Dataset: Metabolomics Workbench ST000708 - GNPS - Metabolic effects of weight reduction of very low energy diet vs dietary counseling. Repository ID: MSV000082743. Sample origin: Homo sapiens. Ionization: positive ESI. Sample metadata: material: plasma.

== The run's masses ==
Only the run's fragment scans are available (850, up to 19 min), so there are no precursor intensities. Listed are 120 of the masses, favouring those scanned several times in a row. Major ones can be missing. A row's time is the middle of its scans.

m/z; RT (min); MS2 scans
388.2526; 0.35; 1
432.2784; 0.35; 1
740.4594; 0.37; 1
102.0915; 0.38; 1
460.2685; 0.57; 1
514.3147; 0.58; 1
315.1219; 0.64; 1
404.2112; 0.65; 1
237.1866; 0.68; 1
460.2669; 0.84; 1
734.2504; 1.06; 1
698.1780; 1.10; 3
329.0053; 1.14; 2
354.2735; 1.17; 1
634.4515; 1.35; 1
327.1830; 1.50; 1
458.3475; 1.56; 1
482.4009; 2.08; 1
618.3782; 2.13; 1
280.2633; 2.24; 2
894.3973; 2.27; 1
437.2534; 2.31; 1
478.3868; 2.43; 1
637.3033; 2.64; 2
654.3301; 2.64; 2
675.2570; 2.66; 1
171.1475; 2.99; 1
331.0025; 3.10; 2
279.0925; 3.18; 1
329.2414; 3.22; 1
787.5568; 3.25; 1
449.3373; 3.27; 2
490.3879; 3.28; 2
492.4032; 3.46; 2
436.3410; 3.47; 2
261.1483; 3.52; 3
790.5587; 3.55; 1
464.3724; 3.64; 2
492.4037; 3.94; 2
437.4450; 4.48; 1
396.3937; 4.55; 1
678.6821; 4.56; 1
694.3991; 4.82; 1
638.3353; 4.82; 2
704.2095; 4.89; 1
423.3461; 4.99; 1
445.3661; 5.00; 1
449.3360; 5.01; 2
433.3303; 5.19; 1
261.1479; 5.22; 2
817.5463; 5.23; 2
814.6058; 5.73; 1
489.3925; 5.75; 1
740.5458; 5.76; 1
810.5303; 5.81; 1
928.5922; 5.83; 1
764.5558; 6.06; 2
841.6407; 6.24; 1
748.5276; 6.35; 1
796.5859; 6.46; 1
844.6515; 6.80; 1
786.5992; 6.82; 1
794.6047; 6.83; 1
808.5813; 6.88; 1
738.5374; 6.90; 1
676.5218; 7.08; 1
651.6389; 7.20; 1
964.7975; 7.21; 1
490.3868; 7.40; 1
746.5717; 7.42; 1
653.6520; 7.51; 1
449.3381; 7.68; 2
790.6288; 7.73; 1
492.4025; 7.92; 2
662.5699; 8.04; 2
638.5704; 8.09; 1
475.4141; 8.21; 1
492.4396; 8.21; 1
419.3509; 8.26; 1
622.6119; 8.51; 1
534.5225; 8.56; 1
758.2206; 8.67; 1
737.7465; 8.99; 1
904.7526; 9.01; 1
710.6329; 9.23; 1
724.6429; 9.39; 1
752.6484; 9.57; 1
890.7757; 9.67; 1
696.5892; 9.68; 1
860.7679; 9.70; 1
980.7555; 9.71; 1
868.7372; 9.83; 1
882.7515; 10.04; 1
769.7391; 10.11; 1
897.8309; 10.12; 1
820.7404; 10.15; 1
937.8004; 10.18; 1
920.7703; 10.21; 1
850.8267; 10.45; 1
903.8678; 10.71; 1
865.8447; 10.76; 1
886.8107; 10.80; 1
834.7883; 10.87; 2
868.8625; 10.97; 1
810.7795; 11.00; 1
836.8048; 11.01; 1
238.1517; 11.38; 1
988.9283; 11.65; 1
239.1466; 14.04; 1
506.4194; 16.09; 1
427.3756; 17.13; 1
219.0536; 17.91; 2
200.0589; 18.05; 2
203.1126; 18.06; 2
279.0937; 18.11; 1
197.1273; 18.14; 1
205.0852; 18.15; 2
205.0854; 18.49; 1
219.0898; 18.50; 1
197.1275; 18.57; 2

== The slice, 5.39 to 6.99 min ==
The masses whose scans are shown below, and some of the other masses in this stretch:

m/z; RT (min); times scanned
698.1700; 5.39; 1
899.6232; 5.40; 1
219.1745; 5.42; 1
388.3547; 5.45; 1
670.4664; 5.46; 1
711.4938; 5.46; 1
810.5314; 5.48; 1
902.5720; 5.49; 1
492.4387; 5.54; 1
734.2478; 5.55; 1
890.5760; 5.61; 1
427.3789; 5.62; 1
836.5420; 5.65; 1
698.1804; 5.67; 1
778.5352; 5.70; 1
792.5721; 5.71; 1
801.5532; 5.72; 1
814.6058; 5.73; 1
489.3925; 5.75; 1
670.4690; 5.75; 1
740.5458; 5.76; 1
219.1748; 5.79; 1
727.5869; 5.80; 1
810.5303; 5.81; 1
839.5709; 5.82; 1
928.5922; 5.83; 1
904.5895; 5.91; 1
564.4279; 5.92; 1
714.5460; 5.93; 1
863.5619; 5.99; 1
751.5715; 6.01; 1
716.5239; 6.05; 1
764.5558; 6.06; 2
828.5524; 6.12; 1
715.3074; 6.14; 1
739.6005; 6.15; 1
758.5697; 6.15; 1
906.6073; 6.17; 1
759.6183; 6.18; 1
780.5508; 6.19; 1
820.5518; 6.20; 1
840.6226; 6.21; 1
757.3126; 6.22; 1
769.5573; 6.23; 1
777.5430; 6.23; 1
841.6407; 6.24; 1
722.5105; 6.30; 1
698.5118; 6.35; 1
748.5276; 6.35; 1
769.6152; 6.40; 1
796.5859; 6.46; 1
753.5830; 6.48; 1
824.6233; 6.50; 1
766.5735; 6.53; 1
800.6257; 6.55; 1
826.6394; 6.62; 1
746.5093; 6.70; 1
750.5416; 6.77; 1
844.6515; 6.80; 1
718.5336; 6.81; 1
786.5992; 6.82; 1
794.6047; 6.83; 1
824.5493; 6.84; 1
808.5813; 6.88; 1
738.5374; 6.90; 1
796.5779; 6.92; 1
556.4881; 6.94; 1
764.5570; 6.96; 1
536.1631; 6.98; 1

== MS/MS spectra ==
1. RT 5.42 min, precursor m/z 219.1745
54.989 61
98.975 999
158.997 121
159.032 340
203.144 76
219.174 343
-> Ion formula probably C15H23O+. This scan alone may not settle the call. Much of the strong signal is not assigned to this ion.

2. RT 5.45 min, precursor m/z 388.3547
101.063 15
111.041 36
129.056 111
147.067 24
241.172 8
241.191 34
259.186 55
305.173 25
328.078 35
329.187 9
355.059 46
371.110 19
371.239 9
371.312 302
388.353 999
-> The ion is C24H47NNaO+. Another ion of the same compound would help confirm this.

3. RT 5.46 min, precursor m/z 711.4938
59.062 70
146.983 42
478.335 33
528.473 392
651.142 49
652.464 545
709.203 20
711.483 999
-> Ion formula probably C42H67N2O7+. Another ion of the same compound would help confirm this.

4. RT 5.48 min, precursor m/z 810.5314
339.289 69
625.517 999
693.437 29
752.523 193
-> Assigned ions: 752.523 C42H75NO8P+, 339.289 C21H39O3+. Level 3: PS 38:5 | C44H76NO10P | [M+H]+. Sum composition; the individual chains are not resolved.

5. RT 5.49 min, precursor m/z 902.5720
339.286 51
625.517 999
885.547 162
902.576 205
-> Likely formula C47H81O13P ([M+NH4]+, ion C47H85NO13P+). Class: Glycerophospholipids.

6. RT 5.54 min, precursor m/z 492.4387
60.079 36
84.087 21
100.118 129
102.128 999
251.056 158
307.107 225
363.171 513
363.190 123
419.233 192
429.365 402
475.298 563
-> Ion formula probably C31H58NO3+. This scan alone may not settle the call.

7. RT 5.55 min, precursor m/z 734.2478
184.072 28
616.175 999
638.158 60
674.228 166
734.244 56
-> Losses from the precursor: C2H4O2 to 674.228.

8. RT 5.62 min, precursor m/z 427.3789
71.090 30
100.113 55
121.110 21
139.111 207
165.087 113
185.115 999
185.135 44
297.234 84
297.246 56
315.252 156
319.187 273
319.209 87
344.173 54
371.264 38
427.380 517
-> The ion is C26H51O4+. This scan alone may not settle the call. Much of the strong signal is not assigned to this ion.

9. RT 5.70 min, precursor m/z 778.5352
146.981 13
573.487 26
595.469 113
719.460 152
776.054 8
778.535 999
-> Losses from the precursor: C3H9N to 719.460. Assigned product ions: 719.460 C39H69NaO8P+, 146.981 C2H5NaO4P+. Ion formula probably C42H78NNaO8P+.

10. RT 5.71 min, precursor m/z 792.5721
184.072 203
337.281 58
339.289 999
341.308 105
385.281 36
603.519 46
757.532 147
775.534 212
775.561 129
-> The ion is C42H83NO10P+. Class: Glycerophospholipids. This scan alone may not settle the call.

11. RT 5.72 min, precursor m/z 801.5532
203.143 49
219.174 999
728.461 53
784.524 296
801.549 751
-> Losses from the precursor: NH3 to 784.524. Assigned product ions: 784.524 C48H70N3O6+, 219.174 C15H23O+. [M+NH4]+ of C48H69N3O6; best candidate, uncertain: Irganox 3114, CC(C)(C)c1cc(Cn2c(=O)n(Cc3cc(C(C)(C)C)c(O)c(C(C)(C)C)c3)c(=O)n(Cc3cc(C(C)(C)C)c(O)c(C(C)(C)C)c3)c2=O)cc(C(C)(C)C)c1O. Class: Benzene and substituted derivatives.
Ranked candidates for C48H69N3O6 [M+NH4]+: Irganox 3114, CC(C)(C)c1cc(Cn2c(=O)n(Cc3cc(C(C)(C)C)c(O)c(C(C)(C)C)c3)c(=O)n(Cc3cc(C(C)(C)C)c(O)c(C(C)(C)C)c3)c2=O)cc(C(C)(C)C)c1O (66%); not listed (34%)

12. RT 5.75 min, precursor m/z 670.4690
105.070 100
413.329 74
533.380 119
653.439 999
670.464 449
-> Peaks explained: 653.439 C40H61O7+, 533.380 C32H53O6+, 105.070 C8H9+. [M+NH4]+ of C40H60O7; a weak lead is CCCCCCCCCCCCCCCCCC(=O)OCC(O)C1OC(c2ccc(C)cc2)OC2COC(c3ccc(C)cc3)OC21 or something close to it.

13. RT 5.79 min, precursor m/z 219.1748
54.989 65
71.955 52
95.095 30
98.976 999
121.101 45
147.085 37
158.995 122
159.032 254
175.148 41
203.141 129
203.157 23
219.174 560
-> The ion is C15H23O+. This scan alone may not settle the call. Much of the strong signal is not assigned to this ion.

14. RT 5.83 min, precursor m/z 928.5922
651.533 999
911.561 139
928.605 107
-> Tentatively the lipid PI 40:6 (C49H83O13P, [M+NH4]+).

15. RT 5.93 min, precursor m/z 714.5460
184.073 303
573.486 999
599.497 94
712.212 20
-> Candidate ion formulas, none certain: C40H77NO7P+ 0.13.

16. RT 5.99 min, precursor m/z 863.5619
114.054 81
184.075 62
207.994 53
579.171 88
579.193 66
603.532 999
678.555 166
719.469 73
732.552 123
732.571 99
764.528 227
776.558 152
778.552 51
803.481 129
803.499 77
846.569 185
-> Peaks explained: 719.469 C34H72O13P+, 603.532 C39H71O4+. Likely formula C45H83O13P ([M+H]+, ion C45H84O13P+).

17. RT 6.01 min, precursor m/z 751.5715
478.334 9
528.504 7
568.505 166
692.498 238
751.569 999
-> Losses from the precursor: C3H9N to 692.498. Probably SM 36:2;O2, C41H81N2O6P, as [M+Na]+.

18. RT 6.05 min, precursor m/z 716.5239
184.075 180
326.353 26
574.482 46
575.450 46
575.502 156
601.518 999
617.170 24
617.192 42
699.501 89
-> Candidate ion formulas, none certain: C46H70NO5+ 0.53. The first would be C46H66O5 as [M+NH4]+. If C46H70NO5+: assigned ions: 699.501 C46H67O5+, 574.482 C36H64NO4+, 184.075 C12H10NO+.

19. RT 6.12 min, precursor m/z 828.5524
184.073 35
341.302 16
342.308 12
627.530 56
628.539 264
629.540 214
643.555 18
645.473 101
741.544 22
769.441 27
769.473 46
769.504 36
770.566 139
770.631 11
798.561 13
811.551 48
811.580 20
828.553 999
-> Ion formula probably C46H80NNaO8P+. This scan alone may not settle the call.

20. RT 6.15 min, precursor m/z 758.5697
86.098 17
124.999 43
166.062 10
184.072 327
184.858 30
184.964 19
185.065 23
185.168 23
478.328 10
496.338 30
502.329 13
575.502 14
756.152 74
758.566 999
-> Assigned product ions: 575.502 C37H67O4+, 496.338 C24H51NO7P+, 184.072 C5H15NO4P+, 124.999 C2H6O4P+. PC 34:2, C42H80NO8P, [M+H]+; phosphatidylcholine by its class-specific fragments.

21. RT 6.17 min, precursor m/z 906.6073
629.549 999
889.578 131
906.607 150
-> Losses from the precursor: NH3 to 889.578. Assigned product ions: 889.578 C47H86O13P+, 629.549 C41H73O4+. Tentatively the lipid PI 38:3 (C47H85O13P, [M+NH4]+).

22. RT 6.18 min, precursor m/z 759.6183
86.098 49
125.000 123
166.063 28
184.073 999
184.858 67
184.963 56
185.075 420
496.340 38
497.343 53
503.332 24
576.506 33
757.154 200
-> Tentatively the lipid SM 37:3;O2 (C42H81N2O6P, [M+NH4]+). The selected precursor is its M+1 isotope peak.

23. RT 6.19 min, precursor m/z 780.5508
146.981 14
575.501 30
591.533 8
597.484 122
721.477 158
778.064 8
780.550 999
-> Elutes with scan 20, and the two masses fit one molecule, C42H80NO8P, as [M+H]+ there and [M+Na]+ here. So this ion is probably C42H80NNaO8P+.

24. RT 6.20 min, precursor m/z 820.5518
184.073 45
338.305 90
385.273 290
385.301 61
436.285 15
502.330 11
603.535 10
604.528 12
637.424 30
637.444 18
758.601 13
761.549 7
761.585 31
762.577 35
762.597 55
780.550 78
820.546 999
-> Tentatively the lipid PS O-40:7 (C46H78NO9P, [M+H]+). This scan alone may not settle the call.

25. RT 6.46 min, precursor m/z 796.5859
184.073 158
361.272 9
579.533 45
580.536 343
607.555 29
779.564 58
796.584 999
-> Fragments: 579.533 C37H71O4+, 184.073 C5H15NO4P+. Ion formula probably C45H83NO8P+.

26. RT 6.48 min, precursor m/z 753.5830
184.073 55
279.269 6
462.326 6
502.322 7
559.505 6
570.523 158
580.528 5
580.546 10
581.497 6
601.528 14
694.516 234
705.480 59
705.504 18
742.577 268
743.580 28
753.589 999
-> Ion formula probably C41H83N2NaO6P+. This scan alone may not settle the call.

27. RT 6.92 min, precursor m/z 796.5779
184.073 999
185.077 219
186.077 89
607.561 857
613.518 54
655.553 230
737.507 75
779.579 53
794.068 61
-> Assigned product ions: 737.507 C42H74O8P+, 613.518 C40H69O4+, 184.073 C5H15NO4P+. Ion formula probably C45H83NO8P+.

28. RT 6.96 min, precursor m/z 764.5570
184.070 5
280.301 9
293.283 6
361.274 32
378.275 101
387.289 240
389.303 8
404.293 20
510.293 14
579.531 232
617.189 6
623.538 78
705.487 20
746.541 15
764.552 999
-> Losses from the precursor: C2H8NO4P to 623.538. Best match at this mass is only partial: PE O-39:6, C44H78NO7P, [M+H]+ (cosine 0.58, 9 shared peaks). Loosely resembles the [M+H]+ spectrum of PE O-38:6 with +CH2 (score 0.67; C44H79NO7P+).

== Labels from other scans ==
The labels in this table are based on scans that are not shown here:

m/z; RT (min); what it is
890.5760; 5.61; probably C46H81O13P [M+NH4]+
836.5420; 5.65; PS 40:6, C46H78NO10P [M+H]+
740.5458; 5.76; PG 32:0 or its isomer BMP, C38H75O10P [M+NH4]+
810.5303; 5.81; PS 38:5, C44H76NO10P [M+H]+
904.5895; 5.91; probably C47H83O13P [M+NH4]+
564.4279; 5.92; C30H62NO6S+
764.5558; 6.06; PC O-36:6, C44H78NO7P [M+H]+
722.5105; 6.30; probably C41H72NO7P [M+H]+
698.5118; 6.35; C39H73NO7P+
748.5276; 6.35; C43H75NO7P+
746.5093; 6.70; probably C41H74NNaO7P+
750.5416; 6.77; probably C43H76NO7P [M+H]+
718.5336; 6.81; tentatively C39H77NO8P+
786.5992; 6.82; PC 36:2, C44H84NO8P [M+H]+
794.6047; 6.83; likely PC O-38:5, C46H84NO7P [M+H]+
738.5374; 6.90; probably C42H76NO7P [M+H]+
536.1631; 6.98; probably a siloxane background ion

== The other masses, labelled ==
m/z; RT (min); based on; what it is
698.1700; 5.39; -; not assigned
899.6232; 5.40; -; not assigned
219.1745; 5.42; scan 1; tentatively C15H23O+ (the spectrum may be mixed)
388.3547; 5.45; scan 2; probably C24H47NNaO+
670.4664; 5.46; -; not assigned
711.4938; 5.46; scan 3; tentatively C42H67N2O7+
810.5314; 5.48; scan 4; PS 38:5, C44H76NO10P [M+H]+
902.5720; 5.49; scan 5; probably C47H81O13P [M+NH4]+
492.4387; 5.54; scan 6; tentatively C31H58NO3+
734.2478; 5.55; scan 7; not assigned
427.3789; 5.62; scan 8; probably C26H51O4+ (the spectrum may be mixed)
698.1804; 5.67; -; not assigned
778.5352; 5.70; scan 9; tentatively C42H78NNaO8P+
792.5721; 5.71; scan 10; probably C42H83NO10P+
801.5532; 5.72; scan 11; tentatively Irganox 3114, C48H69N3O6 [M+NH4]+, usually a lab contaminant
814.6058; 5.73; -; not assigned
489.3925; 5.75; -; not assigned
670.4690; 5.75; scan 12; tentatively CCCCCCCCCCCCCCCCCC(=O)OCC(O)C1OC(c2ccc(C)cc2)OC2COC(c3ccc(C)cc3)OC21 or an isomer, C40H60O7 [M+NH4]+, usually a lab contaminant
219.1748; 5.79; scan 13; probably C15H23O+ (the spectrum may be mixed)
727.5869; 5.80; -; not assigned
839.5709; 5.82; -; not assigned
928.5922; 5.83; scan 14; tentatively PI 40:6, C49H83O13P [M+NH4]+
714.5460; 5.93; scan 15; not assigned
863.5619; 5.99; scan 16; probably C45H83O13P [M+H]+
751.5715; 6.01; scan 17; likely SM 36:2;O2, C41H81N2O6P [M+Na]+
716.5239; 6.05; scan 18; not assigned
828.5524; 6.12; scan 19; tentatively C46H80NNaO8P+
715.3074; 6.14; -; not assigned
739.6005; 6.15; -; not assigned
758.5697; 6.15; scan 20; PC 34:2, C42H80NO8P [M+H]+
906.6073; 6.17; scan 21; tentatively PI 38:3, C47H85O13P [M+NH4]+
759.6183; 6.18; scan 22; perhaps an isotope peak of C42H85N3O6P+
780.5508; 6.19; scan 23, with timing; probably [M+Na]+ of the molecule that gives 758.5697 (PC 34:2)
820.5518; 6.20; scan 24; tentatively PS O-40:7, C46H78NO9P [M+H]+
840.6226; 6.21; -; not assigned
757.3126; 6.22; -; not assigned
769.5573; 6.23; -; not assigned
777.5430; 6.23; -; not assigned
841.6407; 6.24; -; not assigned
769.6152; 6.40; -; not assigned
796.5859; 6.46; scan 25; tentatively C45H83NO8P+
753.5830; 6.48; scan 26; tentatively C41H83N2NaO6P+
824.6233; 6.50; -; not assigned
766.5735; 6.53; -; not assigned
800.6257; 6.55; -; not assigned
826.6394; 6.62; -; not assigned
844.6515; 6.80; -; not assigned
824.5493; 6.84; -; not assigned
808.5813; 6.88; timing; probably [M+Na]+ of the molecule that gives 786.5992 (PC 36:2)
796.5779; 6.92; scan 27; tentatively C45H83NO8P+
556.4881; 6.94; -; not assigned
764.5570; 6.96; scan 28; not assigned

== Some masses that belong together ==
- At 6.15 min, 2 masses probably come from one molecule, PC 34:2 (C42H80NO8P): 758.5697 [M+H]+ and 780.5508 [M+Na]+.
- At 6.82 min, 2 masses probably come from one molecule, PC 36:2 (C44H84NO8P): 786.5992 [M+H]+ and 808.5813 [M+Na]+.